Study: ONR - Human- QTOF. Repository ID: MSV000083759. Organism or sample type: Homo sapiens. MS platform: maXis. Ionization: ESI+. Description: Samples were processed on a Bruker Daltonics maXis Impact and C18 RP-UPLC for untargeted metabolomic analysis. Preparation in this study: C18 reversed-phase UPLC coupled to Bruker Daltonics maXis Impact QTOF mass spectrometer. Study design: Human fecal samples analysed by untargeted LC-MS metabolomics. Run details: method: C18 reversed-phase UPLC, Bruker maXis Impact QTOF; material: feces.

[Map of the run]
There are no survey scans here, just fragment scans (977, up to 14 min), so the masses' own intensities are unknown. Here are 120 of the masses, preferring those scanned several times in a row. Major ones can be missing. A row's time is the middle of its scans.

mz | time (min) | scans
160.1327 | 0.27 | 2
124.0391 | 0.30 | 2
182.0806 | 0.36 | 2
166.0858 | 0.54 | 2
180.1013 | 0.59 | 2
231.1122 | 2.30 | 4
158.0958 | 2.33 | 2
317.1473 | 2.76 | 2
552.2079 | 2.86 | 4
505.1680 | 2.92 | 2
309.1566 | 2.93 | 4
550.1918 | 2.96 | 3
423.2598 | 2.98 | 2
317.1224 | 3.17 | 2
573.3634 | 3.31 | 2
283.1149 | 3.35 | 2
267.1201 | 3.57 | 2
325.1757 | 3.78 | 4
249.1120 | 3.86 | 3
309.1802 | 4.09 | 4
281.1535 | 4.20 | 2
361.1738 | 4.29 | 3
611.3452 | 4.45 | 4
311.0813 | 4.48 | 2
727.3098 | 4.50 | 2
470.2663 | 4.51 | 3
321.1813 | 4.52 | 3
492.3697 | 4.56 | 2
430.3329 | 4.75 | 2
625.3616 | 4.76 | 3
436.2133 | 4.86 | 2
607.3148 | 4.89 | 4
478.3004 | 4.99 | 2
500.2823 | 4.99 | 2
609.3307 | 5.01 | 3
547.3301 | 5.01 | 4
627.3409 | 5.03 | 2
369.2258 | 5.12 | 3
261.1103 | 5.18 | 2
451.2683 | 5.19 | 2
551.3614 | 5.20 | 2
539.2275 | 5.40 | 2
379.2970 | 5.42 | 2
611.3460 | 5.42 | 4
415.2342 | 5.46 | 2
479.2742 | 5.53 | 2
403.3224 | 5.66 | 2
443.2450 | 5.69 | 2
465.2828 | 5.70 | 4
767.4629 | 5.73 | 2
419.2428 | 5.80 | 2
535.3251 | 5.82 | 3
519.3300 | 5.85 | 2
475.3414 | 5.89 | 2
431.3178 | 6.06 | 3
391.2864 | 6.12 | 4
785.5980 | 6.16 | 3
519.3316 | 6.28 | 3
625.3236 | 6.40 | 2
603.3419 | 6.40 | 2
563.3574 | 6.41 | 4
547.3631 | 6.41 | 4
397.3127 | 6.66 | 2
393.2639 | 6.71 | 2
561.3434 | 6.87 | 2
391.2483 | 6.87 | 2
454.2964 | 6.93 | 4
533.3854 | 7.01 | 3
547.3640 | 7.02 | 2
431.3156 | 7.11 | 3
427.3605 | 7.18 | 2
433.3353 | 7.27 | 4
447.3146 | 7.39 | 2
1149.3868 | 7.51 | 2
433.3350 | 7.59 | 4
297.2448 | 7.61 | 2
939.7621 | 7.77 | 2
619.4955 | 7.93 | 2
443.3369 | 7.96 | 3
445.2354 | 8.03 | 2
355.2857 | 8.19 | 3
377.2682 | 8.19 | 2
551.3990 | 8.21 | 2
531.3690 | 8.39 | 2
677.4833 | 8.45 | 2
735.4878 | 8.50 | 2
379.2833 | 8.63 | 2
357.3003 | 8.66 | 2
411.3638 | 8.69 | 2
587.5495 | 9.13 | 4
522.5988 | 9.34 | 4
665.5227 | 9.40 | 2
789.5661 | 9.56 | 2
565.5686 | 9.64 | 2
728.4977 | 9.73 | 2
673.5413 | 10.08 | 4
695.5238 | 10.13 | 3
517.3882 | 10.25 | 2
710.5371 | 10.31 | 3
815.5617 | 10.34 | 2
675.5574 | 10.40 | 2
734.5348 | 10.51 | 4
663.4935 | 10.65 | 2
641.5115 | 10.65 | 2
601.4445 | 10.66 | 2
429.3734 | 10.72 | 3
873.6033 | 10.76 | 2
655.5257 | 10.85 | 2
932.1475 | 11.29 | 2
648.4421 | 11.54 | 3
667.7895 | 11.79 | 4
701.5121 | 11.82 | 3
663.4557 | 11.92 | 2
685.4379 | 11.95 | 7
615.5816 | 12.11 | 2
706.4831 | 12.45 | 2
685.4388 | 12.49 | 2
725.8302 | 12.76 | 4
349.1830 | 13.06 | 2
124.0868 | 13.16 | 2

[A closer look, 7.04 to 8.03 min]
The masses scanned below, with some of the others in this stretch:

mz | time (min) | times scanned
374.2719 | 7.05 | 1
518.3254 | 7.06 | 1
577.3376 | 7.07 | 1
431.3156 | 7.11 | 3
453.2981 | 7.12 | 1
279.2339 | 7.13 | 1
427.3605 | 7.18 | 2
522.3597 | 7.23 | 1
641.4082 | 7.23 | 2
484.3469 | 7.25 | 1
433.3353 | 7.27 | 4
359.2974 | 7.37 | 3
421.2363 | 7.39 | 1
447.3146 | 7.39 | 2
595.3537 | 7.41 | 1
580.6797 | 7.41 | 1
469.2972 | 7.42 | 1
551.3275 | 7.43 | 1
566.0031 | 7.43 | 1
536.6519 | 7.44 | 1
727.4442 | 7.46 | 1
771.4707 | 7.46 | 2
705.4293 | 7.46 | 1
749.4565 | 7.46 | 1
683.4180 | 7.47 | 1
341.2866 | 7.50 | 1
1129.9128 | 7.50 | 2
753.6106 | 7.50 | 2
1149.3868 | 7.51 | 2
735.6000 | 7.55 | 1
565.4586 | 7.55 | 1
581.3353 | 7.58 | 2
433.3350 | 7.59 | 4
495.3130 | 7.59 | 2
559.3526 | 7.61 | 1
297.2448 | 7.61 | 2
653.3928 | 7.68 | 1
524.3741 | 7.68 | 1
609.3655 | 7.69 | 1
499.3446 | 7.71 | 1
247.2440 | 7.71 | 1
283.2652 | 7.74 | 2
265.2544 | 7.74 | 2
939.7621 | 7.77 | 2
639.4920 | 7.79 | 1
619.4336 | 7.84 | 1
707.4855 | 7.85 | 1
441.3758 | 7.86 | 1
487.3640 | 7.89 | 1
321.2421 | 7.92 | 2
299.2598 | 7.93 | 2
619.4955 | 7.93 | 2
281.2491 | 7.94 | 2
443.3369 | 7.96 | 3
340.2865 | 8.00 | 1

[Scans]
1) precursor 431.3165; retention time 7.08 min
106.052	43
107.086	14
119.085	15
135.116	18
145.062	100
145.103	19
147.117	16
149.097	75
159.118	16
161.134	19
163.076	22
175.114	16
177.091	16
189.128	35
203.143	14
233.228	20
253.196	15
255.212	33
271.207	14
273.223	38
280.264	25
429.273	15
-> Tentative formulas, best first: C22H43N2O6+, score 0.19.

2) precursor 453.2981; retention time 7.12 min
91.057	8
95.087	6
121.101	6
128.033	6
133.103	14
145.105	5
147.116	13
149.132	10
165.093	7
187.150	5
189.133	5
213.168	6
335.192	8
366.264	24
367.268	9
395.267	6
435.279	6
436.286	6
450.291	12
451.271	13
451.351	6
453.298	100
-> C22H42N2NaO6+; most likely C22H42N2O6 as [M+Na]+. No structure assigned. A better scan would help confirm this.
Possible structures for C22H42N2O6 [M+Na]+ (probability):
  N-3-hydroxy-13-methyl-hexadecanoyl glycyl-serine, CC(C)CCCCCCCCCCCC(O)CC(=O)NCC(=O)NC(CO)C(=O)O 0.08
  CCCCCCCCCCCCCCCC(=O)NC(CO)C(=O)NC(CO)C(=O)O (in silico) 0.04
  something else 0.88
Annotated peaks:
  m/z 95.087 C7H11+
  m/z 121.101 C9H13+
  m/z 133.103 C10H13+
  m/z 165.093 C10H13O2+
  m/z 187.150 C14H19+
  m/z 335.192 C16H28N2NaO4+
  m/z 435.279 C22H40N2NaO5+ (H2O lost)
  m/z 453.298 C22H42N2NaO6+ (precursor)

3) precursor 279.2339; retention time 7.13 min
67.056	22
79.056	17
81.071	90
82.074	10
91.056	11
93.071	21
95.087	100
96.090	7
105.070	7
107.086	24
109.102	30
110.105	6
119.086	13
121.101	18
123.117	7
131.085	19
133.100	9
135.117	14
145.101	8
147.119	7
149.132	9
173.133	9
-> [M+H]+ of FA 18:3, C18H30O2; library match, given at the level the spectrum supports. Belongs to fatty acid.
Annotated peaks:
  m/z 67.056 C5H7+
  m/z 79.056 C6H7+
  m/z 81.071 C6H9+
  m/z 91.056 C7H7+
  m/z 93.071 C7H9+
  m/z 95.087 C7H11+
  m/z 105.070 C8H9+
  m/z 107.086 C8H11+
  m/z 109.102 C8H13+
  m/z 119.086 C9H11+
  m/z 121.101 C9H13+
  m/z 123.117 C9H15+
  m/z 131.085 C10H11+
  m/z 133.100 C10H13+
  m/z 135.117 C10H15+
  m/z 145.101 C11H13+
  m/z 147.119 C11H15+
  m/z 149.132 C11H17+

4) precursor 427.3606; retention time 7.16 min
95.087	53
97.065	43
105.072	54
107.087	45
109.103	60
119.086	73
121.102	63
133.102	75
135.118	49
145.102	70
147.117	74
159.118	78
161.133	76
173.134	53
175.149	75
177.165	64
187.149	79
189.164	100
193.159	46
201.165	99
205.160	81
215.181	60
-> The ion is C29H47O2+.
Annotated peaks:
  m/z 95.087 C7H11+
  m/z 97.065 C6H9O+
  m/z 105.072 C8H9+
  m/z 107.087 C8H11+
  m/z 109.103 C8H13+
  m/z 119.086 C9H11+
  m/z 121.102 C9H13+
  m/z 133.102 C10H13+
  m/z 135.118 C10H15+
  m/z 145.102 C11H13+
  m/z 147.117 C11H15+
  m/z 159.118 C12H15+
  m/z 161.133 C12H17+
  m/z 173.134 C13H17+
  m/z 175.149 C13H19+
  m/z 177.165 C13H21+
  m/z 187.149 C14H19+
  m/z 189.164 C14H21+
  m/z 193.159 C13H21O+
  m/z 201.165 C15H21+
  m/z 205.160 C14H21O+
  m/z 215.181 C16H23+

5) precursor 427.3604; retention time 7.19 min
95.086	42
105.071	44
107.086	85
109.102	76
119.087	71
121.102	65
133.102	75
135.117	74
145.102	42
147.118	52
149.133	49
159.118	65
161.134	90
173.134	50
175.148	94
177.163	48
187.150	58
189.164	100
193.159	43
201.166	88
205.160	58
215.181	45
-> The ion is C29H47O2+.
Annotated peaks:
  m/z 95.086 C7H11+
  m/z 105.071 C8H9+
  m/z 107.086 C8H11+
  m/z 109.102 C8H13+
  m/z 119.087 C9H11+
  m/z 121.102 C9H13+
  m/z 133.102 C10H13+
  m/z 135.117 C10H15+
  m/z 145.102 C11H13+
  m/z 147.118 C11H15+
  m/z 149.133 C11H17+
  m/z 159.118 C12H15+
  m/z 161.134 C12H17+
  m/z 173.134 C13H17+
  m/z 175.148 C13H19+
  m/z 177.163 C13H21+
  m/z 187.150 C14H19+
  m/z 189.164 C14H21+
  m/z 193.159 C13H21O+
  m/z 201.166 C15H21+
  m/z 205.160 C14H21O+
  m/z 215.181 C16H23+

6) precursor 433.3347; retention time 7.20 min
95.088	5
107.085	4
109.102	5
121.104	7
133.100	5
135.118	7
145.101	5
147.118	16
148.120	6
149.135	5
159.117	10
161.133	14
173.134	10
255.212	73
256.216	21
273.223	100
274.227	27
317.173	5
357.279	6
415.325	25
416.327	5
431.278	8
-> Tentatively Barbourgenin, CC1C2C(CC3C4CCC5CC(O)CCC5(C)C4CCC32C)OC12CCC(CO)CO2 or a related isomer (C27H44O4, [M+H]+).
Annotated peaks:
  m/z 107.085 C8H11+
  m/z 109.102 C8H13+
  m/z 133.100 C10H13+
  m/z 135.118 C10H15+
  m/z 145.101 C11H13+
  m/z 147.118 C11H15+
  m/z 149.135 C11H17+
  m/z 159.117 C12H15+
  m/z 161.133 C12H17+
  m/z 173.134 C13H17+
  m/z 255.212 C19H27+
  m/z 273.223 C19H29O+
  m/z 357.279 C24H37O2+ (C3H8O2 lost)
  m/z 415.325 C27H43O3+ (H2O lost)

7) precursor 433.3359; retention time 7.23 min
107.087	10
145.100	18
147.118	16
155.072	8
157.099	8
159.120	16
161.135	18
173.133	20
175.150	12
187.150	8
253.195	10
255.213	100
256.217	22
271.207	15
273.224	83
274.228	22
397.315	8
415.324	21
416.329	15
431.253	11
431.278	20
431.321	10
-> C27H45O4+; most likely C27H44O4 as [M+H]+. No structure assigned.
Annotated peaks:
  m/z 107.087 C8H11+
  m/z 145.100 C11H13+
  m/z 147.118 C11H15+
  m/z 155.072 C8H11O3+
  m/z 173.133 C13H17+
  m/z 175.150 C13H19+
  m/z 187.150 C14H19+
  m/z 255.213 C19H27+
  m/z 271.207 C19H27O+
  m/z 273.224 C19H29O+
  m/z 397.315 C27H41O2+ (2 H2O lost)
  m/z 415.324 C27H43O3+ (H2O lost)

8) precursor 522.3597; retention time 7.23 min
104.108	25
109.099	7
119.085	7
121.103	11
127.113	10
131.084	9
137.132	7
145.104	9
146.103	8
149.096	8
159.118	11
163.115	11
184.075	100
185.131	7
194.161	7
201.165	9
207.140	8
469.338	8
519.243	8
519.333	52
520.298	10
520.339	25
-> Fragments are those of a lysophosphatidylcholine. Mass fits LPC 18:1, C26H52NO7P, as [M+H]+.
Annotated peaks:
  m/z 104.108 C5H14NO+
  m/z 119.085 C9H11+
  m/z 121.103 C9H13+
  m/z 127.113 C8H15O+
  m/z 131.084 C10H11+
  m/z 137.132 C10H17+
  m/z 149.096 C10H13O+
  m/z 159.118 C12H15+
  m/z 185.131 C14H17+
  m/z 201.165 C15H21+
  m/z 207.140 C13H19O2+

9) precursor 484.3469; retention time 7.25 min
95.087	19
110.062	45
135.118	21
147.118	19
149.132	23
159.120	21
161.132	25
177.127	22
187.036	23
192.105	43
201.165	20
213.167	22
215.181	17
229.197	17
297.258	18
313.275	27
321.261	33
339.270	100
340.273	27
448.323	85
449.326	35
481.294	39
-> C30H46NO4+; most likely C30H45NO4 as [M+H]+. No structure assigned. Likely class: Steroids and steroid derivatives.
Possible structures for C30H45NO4 [M+H]+ (probability):
  CC(CCC(=O)Nc1ccccc1O)C1CCC2C3CCC4CC(O)CCC4(C)C3CC(O)C12C (in silico) 0.13
  something else 0.87
Annotated peaks:
  m/z 95.087 C7H11+
  m/z 110.062 C6H8NO+
  m/z 135.118 C10H15+
  m/z 147.118 C11H15+
  m/z 149.132 C11H17+
  m/z 161.132 C12H17+
  m/z 177.127 C12H17O+
  m/z 192.105 C11H14NO2+
  m/z 201.165 C15H21+
  m/z 213.167 C16H21+
  m/z 215.181 C16H23+
  m/z 229.197 C17H25+
  m/z 297.258 C22H33+
  m/z 313.275 C19H37O3+
  m/z 321.261 C24H33+
  m/z 339.270 C24H35O+
  m/z 448.323 C30H42NO2+ (2 H2O lost)

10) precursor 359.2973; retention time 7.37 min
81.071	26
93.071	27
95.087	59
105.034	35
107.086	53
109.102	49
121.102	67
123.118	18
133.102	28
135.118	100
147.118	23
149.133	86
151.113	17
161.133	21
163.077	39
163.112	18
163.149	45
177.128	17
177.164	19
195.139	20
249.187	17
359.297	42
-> C24H40O3, seen as [M+H-H2O]+. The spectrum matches Lithocholic acid, CC(CCC(=O)O)C1CCC2C3CCC4CC(O)CCC4(C)C3CCC12C (MSI level 2). No standard was run, so an isomer is possible.
Annotated peaks:
  m/z 81.071 C6H9+
  m/z 93.071 C7H9+
  m/z 95.087 C7H11+
  m/z 107.086 C8H11+
  m/z 109.102 C8H13+
  m/z 121.102 C9H13+
  m/z 123.118 C9H15+
  m/z 133.102 C10H13+
  m/z 135.118 C10H15+
  m/z 147.118 C11H15+
  m/z 149.133 C11H17+
  m/z 151.113 C10H15O+
  m/z 161.133 C12H17+
  m/z 163.112 C11H15O+
  m/z 163.149 C12H19+
  m/z 177.128 C12H17O+
  m/z 177.164 C13H21+
  m/z 195.139 C12H19O2+
  m/z 249.187 C16H25O2+
  m/z 359.297 C24H39O2+ (precursor)

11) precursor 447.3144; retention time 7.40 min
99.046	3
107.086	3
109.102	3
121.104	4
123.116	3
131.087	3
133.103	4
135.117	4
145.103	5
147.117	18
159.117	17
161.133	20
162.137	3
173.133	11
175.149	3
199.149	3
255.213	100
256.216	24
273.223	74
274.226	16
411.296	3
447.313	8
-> C27H43O5+; most likely C27H42O5 as [M+H]+. No structure assigned.
Annotated peaks:
  m/z 135.117 C10H15+
  m/z 145.103 C11H13+
  m/z 147.117 C11H15+
  m/z 159.117 C12H15+
  m/z 161.133 C12H17+
  m/z 173.133 C13H17+
  m/z 255.213 C19H27+
  m/z 273.223 C19H29O+
  m/z 447.313 C27H43O5+ (precursor)

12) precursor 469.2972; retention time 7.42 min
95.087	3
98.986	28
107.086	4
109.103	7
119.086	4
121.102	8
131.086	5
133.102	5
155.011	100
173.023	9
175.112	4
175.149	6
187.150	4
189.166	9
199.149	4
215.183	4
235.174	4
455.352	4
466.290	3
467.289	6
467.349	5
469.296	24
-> Elutes with scan 11, and together they fit one molecule, C27H42O5, as [M+H]+ there and [M+Na]+ here. So this ion is probably C27H42NaO5+.
Annotated peaks:
  m/z 107.086 C8H11+
  m/z 109.103 C8H13+
  m/z 121.102 C9H13+
  m/z 131.086 C10H11+
  m/z 133.102 C10H13+
  m/z 175.149 C13H19+
  m/z 187.150 C14H19+
  m/z 189.166 C14H21+
  m/z 199.149 C15H19+
  m/z 469.296 C27H42NaO5+ (precursor)

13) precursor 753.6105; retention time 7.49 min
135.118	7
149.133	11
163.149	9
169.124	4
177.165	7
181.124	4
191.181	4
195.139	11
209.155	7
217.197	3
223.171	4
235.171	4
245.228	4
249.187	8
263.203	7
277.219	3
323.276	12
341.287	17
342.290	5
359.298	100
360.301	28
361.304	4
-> The ion is C48H81O6+. Likely class: Steroids and steroid derivatives.
Annotated peaks:
  m/z 135.118 C10H15+
  m/z 149.133 C11H17+
  m/z 163.149 C12H19+
  m/z 177.165 C13H21+
  m/z 181.124 C11H17O2+
  m/z 195.139 C12H19O2+
  m/z 209.155 C13H21O2+
  m/z 223.171 C14H23O2+
  m/z 245.228 C18H29+
  m/z 249.187 C16H25O2+
  m/z 263.203 C17H27O2+
  m/z 323.276 C24H35+
  m/z 341.287 C24H37O+
  m/z 359.298 C24H39O2+

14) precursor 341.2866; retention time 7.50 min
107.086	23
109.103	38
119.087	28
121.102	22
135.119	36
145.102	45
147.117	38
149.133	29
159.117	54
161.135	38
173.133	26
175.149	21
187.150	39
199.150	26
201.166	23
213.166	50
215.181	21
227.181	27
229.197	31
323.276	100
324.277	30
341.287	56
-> Tentative composition C24H37O+.
Annotated peaks:
  m/z 107.086 C8H11+
  m/z 109.103 C8H13+
  m/z 119.087 C9H11+
  m/z 121.102 C9H13+
  m/z 135.119 C10H15+
  m/z 145.102 C11H13+
  m/z 147.117 C11H15+
  m/z 149.133 C11H17+
  m/z 159.117 C12H15+
  m/z 161.135 C12H17+
  m/z 173.133 C13H17+
  m/z 175.149 C13H19+
  m/z 187.150 C14H19+
  m/z 199.150 C15H19+
  m/z 201.166 C15H21+
  m/z 213.166 C16H21+
  m/z 215.181 C16H23+
  m/z 227.181 C17H23+
  m/z 229.197 C17H25+
  m/z 323.276 C24H35+ (H2O lost)
  m/z 341.287 C24H37O+ (precursor)

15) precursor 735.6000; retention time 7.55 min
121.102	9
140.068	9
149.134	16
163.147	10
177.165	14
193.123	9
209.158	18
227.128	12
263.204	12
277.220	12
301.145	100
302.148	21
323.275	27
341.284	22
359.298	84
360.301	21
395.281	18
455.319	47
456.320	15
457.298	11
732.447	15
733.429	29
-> Tentative composition C48H79O5+.
Possible structures for C48H78O5 [M+H]+ (probability):
  CC(CCC(=O)OC1CCC2(C)C(CCC3C2CCC2(C)C(C(C)CCC(=O)O)CCC32)C1)C1CCC2C3CCC4CC(O)CCC4(C)C3CCC12C 0.11
  something else 0.89
Annotated peaks:
  m/z 121.102 C9H13+
  m/z 149.134 C11H17+
  m/z 163.147 C12H19+
  m/z 177.165 C13H21+
  m/z 193.123 C12H17O2+
  m/z 227.128 C12H19O4+
  m/z 263.204 C17H27O2+
  m/z 277.220 C18H29O2+
  m/z 301.145 C18H21O4+
  m/z 323.275 C24H35+
  m/z 341.284 C24H37O+
  m/z 359.298 C24H39O2+
  m/z 395.281 C23H39O5+
  m/z 455.319 C29H43O4+
  m/z 457.298 C28H41O5+

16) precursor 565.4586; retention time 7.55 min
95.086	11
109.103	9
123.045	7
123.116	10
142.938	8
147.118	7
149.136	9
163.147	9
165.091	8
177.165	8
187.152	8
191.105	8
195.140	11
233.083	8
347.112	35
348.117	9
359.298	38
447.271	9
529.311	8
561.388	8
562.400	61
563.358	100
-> By mass alone: 109.103 C8H13+, 95.086 C7H11+.

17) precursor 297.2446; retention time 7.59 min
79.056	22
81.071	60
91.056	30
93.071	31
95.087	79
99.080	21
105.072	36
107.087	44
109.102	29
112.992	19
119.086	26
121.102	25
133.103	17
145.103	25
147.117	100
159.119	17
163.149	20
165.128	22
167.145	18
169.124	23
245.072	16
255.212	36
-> The ion is C18H33O3+.
Annotated peaks:
  m/z 79.056 C6H7+
  m/z 81.071 C6H9+
  m/z 91.056 C7H7+
  m/z 93.071 C7H9+
  m/z 95.087 C7H11+
  m/z 99.080 C6H11O+
  m/z 105.072 C8H9+
  m/z 107.087 C8H11+
  m/z 109.102 C8H13+
  m/z 119.086 C9H11+
  m/z 121.102 C9H13+
  m/z 133.103 C10H13+
  m/z 145.103 C11H13+
  m/z 147.117 C11H15+
  m/z 163.149 C12H19+
  m/z 165.128 C11H17O+
  m/z 167.145 C11H19O+
  m/z 169.124 C10H17O2+

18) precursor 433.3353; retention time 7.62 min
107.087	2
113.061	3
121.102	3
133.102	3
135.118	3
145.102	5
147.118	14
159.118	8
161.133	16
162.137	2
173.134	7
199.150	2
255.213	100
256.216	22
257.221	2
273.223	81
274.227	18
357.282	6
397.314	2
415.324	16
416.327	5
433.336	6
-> The ion is C27H45O4+.
Annotated peaks:
  m/z 145.102 C11H13+
  m/z 147.118 C11H15+
  m/z 159.118 C12H15+
  m/z 161.133 C12H17+
  m/z 173.134 C13H17+
  m/z 255.213 C19H27+
  m/z 273.223 C19H29O+
  m/z 357.282 C24H37O2+ (C3H8O2 lost)
  m/z 415.324 C27H43O3+ (H2O lost)
  m/z 433.336 C27H45O4+ (precursor)

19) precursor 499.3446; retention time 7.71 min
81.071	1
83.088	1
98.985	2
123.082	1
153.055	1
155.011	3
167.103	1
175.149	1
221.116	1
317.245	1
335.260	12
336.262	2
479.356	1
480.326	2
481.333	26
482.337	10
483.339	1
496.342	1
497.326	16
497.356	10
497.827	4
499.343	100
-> Mass differences fit H2O to 481.333. Tentative formulas, best first: C24H52O8P+, score 0.11.

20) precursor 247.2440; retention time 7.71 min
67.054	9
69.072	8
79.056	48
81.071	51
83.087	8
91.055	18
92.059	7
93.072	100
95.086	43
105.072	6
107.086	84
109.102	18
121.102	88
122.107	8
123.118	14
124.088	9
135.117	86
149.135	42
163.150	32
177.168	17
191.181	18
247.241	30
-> The ion is C18H31+.
Annotated peaks:
  m/z 67.054 C5H7+
  m/z 69.072 C5H9+
  m/z 79.056 C6H7+
  m/z 81.071 C6H9+
  m/z 83.087 C6H11+
  m/z 91.055 C7H7+
  m/z 93.072 C7H9+
  m/z 95.086 C7H11+
  m/z 105.072 C8H9+
  m/z 107.086 C8H11+
  m/z 109.102 C8H13+
  m/z 121.102 C9H13+
  m/z 123.118 C9H15+
  m/z 135.117 C10H15+
  m/z 163.150 C12H19+ (C6H12 lost)
  m/z 191.181 C14H23+ (C4H8 lost)
  m/z 247.241 C18H31+ (precursor)

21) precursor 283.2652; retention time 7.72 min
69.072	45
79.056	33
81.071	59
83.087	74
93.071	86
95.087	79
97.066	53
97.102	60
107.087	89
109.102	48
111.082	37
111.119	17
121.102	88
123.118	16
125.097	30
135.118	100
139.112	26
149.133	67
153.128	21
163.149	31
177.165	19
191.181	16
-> The ion is C18H35O2+. Likely class: Fatty Acyls.
Annotated peaks:
  m/z 69.072 C5H9+
  m/z 79.056 C6H7+
  m/z 81.071 C6H9+
  m/z 83.087 C6H11+
  m/z 93.071 C7H9+
  m/z 95.087 C7H11+
  m/z 97.066 C6H9O+
  m/z 97.102 C7H13+
  m/z 107.087 C8H11+
  m/z 109.102 C8H13+
  m/z 111.082 C7H11O+
  m/z 111.119 C8H15+
  m/z 121.102 C9H13+
  m/z 123.118 C9H15+
  m/z 125.097 C8H13O+
  m/z 135.118 C10H15+
  m/z 139.112 C9H15O+
  m/z 149.133 C11H17+
  m/z 153.128 C10H17O+

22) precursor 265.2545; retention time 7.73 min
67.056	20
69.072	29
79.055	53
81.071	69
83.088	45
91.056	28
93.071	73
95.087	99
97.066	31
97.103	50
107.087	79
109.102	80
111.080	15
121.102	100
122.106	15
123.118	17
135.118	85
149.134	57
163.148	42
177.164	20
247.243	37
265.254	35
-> The ion is C18H33O+.
Annotated peaks:
  m/z 69.072 C5H9+
  m/z 79.055 C6H7+
  m/z 81.071 C6H9+
  m/z 91.056 C7H7+
  m/z 93.071 C7H9+
  m/z 95.087 C7H11+
  m/z 97.066 C6H9O+
  m/z 97.103 C7H13+
  m/z 107.087 C8H11+
  m/z 109.102 C8H13+
  m/z 111.080 C7H11O+
  m/z 121.102 C9H13+
  m/z 123.118 C9H15+
  m/z 135.118 C10H15+
  m/z 149.134 C11H17+
  m/z 163.148 C12H19+
  m/z 177.164 C13H21+ (C5H12O lost)
  m/z 247.243 C18H31+ (H2O lost)
  m/z 265.254 C18H33O+ (precursor)

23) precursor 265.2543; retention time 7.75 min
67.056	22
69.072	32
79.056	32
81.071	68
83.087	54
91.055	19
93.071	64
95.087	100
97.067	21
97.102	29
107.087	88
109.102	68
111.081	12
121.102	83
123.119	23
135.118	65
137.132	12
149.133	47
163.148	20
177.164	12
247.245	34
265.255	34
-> The ion is C18H33O+.
Annotated peaks:
  m/z 67.056 C5H7+
  m/z 79.056 C6H7+
  m/z 81.071 C6H9+
  m/z 83.087 C6H11+
  m/z 91.055 C7H7+
  m/z 93.071 C7H9+
  m/z 95.087 C7H11+
  m/z 97.067 C6H9O+
  m/z 97.102 C7H13+
  m/z 107.087 C8H11+
  m/z 109.102 C8H13+
  m/z 111.081 C7H11O+
  m/z 121.102 C9H13+
  m/z 123.119 C9H15+
  m/z 135.118 C10H15+
  m/z 137.132 C10H17+
  m/z 149.133 C11H17+
  m/z 163.148 C12H19+
  m/z 177.164 C13H21+ (C5H12O lost)
  m/z 247.245 C18H31+ (H2O lost)
  m/z 265.255 C18H33O+ (precursor)

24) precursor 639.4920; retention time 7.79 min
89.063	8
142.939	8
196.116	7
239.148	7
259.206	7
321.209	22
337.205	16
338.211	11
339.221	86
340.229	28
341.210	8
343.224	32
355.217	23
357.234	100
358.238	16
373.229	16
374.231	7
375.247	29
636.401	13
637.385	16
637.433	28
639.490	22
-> Tentative composition C36H67N2O7+. The call may need more than this one scan.
Possible structures for C36H66N2O7 [M+H]+ (probability):
  CC(C)CCCCCCCC=CCCC(=O)OC(CCCCCCCCCCC(C)C)CC(=O)NCC(=O)NC(CO)C(=O)O 0.16
  CCCCCC=CCCCCCCCC(=O)OC(CCCCCCCC)CCCCCCC(=O)NCC(=O)NC(CO)C(=O)O 0.06
  something else 0.78
Annotated peaks:
  m/z 239.148 C10H23O6+
  m/z 259.206 C18H27O+
  m/z 338.211 C22H28NO2+
  m/z 340.229 C22H30NO2+
  m/z 375.247 C18H35N2O6+
  m/z 639.490 C36H67N2O7+ (precursor)

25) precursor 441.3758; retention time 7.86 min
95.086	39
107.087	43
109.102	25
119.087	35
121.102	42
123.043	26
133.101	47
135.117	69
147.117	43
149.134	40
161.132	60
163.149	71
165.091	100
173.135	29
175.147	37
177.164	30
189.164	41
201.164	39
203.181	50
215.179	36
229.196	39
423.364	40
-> The ion is C30H49O2+.
Annotated peaks:
  m/z 95.086 C7H11+
  m/z 107.087 C8H11+
  m/z 109.102 C8H13+
  m/z 119.087 C9H11+
  m/z 121.102 C9H13+
  m/z 123.043 C7H7O2+
  m/z 133.101 C10H13+
  m/z 135.117 C10H15+
  m/z 147.117 C11H15+
  m/z 149.134 C11H17+
  m/z 161.132 C12H17+
  m/z 163.149 C12H19+
  m/z 165.091 C10H13O2+
  m/z 173.135 C13H17+
  m/z 175.147 C13H19+
  m/z 177.164 C13H21+
  m/z 189.164 C14H21+
  m/z 201.164 C15H21+
  m/z 203.181 C15H23+
  m/z 215.179 C16H23+
  m/z 229.196 C17H25+
  m/z 423.364 C30H47O+ (H2O lost)

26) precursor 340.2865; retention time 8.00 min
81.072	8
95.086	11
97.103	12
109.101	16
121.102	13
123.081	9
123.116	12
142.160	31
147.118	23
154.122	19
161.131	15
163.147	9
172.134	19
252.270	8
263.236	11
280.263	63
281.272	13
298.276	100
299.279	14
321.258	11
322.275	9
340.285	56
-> C20H38NO3+; most likely C20H37NO3 as [M+H]+. No structure assigned. Likely class: Fatty Acyls.
Annotated peaks:
  m/z 81.072 C6H9+
  m/z 95.086 C7H11+
  m/z 97.103 C7H13+
  m/z 109.101 C8H13+
  m/z 121.102 C9H13+
  m/z 123.081 C8H11O+
  m/z 123.116 C9H15+
  m/z 142.160 C9H20N+
  m/z 147.118 C11H15+
  m/z 154.122 C9H16NO+
  m/z 161.131 C12H17+
  m/z 163.147 C12H19+
  m/z 172.134 C9H18NO2+
  m/z 252.270 C17H34N+ (C3H4O3 lost)
  m/z 263.236 C18H31O+ (C2H7NO2 lost)
  m/z 280.263 C18H34NO+ (C2H4O2 lost)
  m/z 298.276 C18H36NO2+ (C2H2O lost)
  m/z 322.275 C20H36NO2+ (H2O lost)
  m/z 340.285 C20H38NO3+ (precursor)

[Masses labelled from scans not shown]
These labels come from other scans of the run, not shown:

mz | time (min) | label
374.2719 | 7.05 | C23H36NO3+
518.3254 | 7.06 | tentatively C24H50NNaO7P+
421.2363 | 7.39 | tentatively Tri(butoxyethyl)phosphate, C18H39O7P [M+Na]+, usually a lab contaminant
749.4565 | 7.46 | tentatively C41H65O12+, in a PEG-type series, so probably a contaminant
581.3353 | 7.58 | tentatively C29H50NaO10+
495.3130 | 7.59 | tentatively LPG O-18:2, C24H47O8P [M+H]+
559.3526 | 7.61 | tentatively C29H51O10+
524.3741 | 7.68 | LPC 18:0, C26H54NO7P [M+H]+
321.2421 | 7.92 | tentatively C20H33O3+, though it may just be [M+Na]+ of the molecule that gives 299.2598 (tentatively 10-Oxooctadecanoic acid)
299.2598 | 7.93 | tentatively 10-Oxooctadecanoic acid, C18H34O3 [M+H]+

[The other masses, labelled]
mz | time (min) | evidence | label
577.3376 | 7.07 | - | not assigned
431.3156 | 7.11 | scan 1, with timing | probably [M+H]+ of the molecule that gives 453.2981 (C22H42N2O6)
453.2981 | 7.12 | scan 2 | probably C22H42N2O6 [M+Na]+
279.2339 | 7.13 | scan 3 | putatively FA 18:3, C18H30O2 [M+H]+
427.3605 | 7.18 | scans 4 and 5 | C29H47O2+
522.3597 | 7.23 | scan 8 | LPC 18:1, C26H52NO7P [M+H]+
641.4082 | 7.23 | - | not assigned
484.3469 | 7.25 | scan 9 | probably C30H45NO4 [M+H]+
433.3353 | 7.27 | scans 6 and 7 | tentatively Barbourgenin or an isomer, C27H44O4 [M+H]+
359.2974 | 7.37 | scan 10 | putatively Lithocholic acid, C24H40O3 [M+H-H2O]+
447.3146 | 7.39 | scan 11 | probably C27H42O5 [M+H]+
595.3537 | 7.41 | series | probably a PEG-type polymer or detergent, in a series with steps of C2H4O
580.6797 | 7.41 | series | probably a PEG-type polymer or detergent, in a series with steps of C2H4O
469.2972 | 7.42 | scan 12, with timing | probably [M+Na]+ of the molecule that gives 447.3146 (C27H42O5)
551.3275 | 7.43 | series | probably a PEG-type polymer or detergent, in a series with steps of C2H4O
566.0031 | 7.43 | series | probably a PEG-type polymer or detergent, in a series with steps of C2H4O
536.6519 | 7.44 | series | probably a PEG-type polymer or detergent, in a series with steps of C2H4O
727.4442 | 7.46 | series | probably a PEG-type polymer or detergent, in a series with steps of C2H4O
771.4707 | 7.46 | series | probably a PEG-type polymer or detergent, in a series with steps of C2H4O
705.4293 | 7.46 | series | probably a PEG-type polymer or detergent, in a series with steps of C2H4O
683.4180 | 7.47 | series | probably a PEG-type polymer or detergent, in a series with steps of C2H4O
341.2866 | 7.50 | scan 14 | tentatively C24H37O+
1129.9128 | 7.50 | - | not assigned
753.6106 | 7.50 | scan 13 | C48H81O6+
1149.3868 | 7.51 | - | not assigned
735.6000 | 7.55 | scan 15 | tentatively C48H79O5+
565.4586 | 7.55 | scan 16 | not assigned
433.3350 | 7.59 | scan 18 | C27H45O4+
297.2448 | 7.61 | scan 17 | C18H33O3+
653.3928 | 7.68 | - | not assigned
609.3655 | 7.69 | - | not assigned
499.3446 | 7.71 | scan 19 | not assigned
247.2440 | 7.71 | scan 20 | C18H31+
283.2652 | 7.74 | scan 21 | C18H35O2+
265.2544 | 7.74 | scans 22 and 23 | C18H33O+
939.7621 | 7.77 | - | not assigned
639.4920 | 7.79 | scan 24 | tentatively C36H67N2O7+
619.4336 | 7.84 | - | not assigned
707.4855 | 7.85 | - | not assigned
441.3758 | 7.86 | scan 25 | C30H49O2+
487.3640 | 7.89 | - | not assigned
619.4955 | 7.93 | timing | probably [2M+Na]+ of the molecule that gives 299.2598 (tentatively 10-Oxooctadecanoic acid)
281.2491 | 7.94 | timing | probably [M+H-H2O]+ of the molecule that gives 299.2598 (tentatively 10-Oxooctadecanoic acid)
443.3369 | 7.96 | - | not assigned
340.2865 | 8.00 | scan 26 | probably C20H37NO3 [M+H]+

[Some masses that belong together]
- At 7.12 min, 2 masses probably come from one molecule, C22H42N2O6: 453.2981 [M+Na]+ and 431.3156 [M+H]+.
- At 7.39 min, 2 masses probably come from one molecule, C27H42O5: 447.3146 [M+H]+ and 469.2972 [M+Na]+.
- At 7.93 min, 3 masses probably come from one molecule, tentatively 10-Oxooctadecanoic acid (C18H34O3): 299.2598 [M+H]+, 281.2491 [M+H-H2O]+ and 619.4955 [2M+Na]+.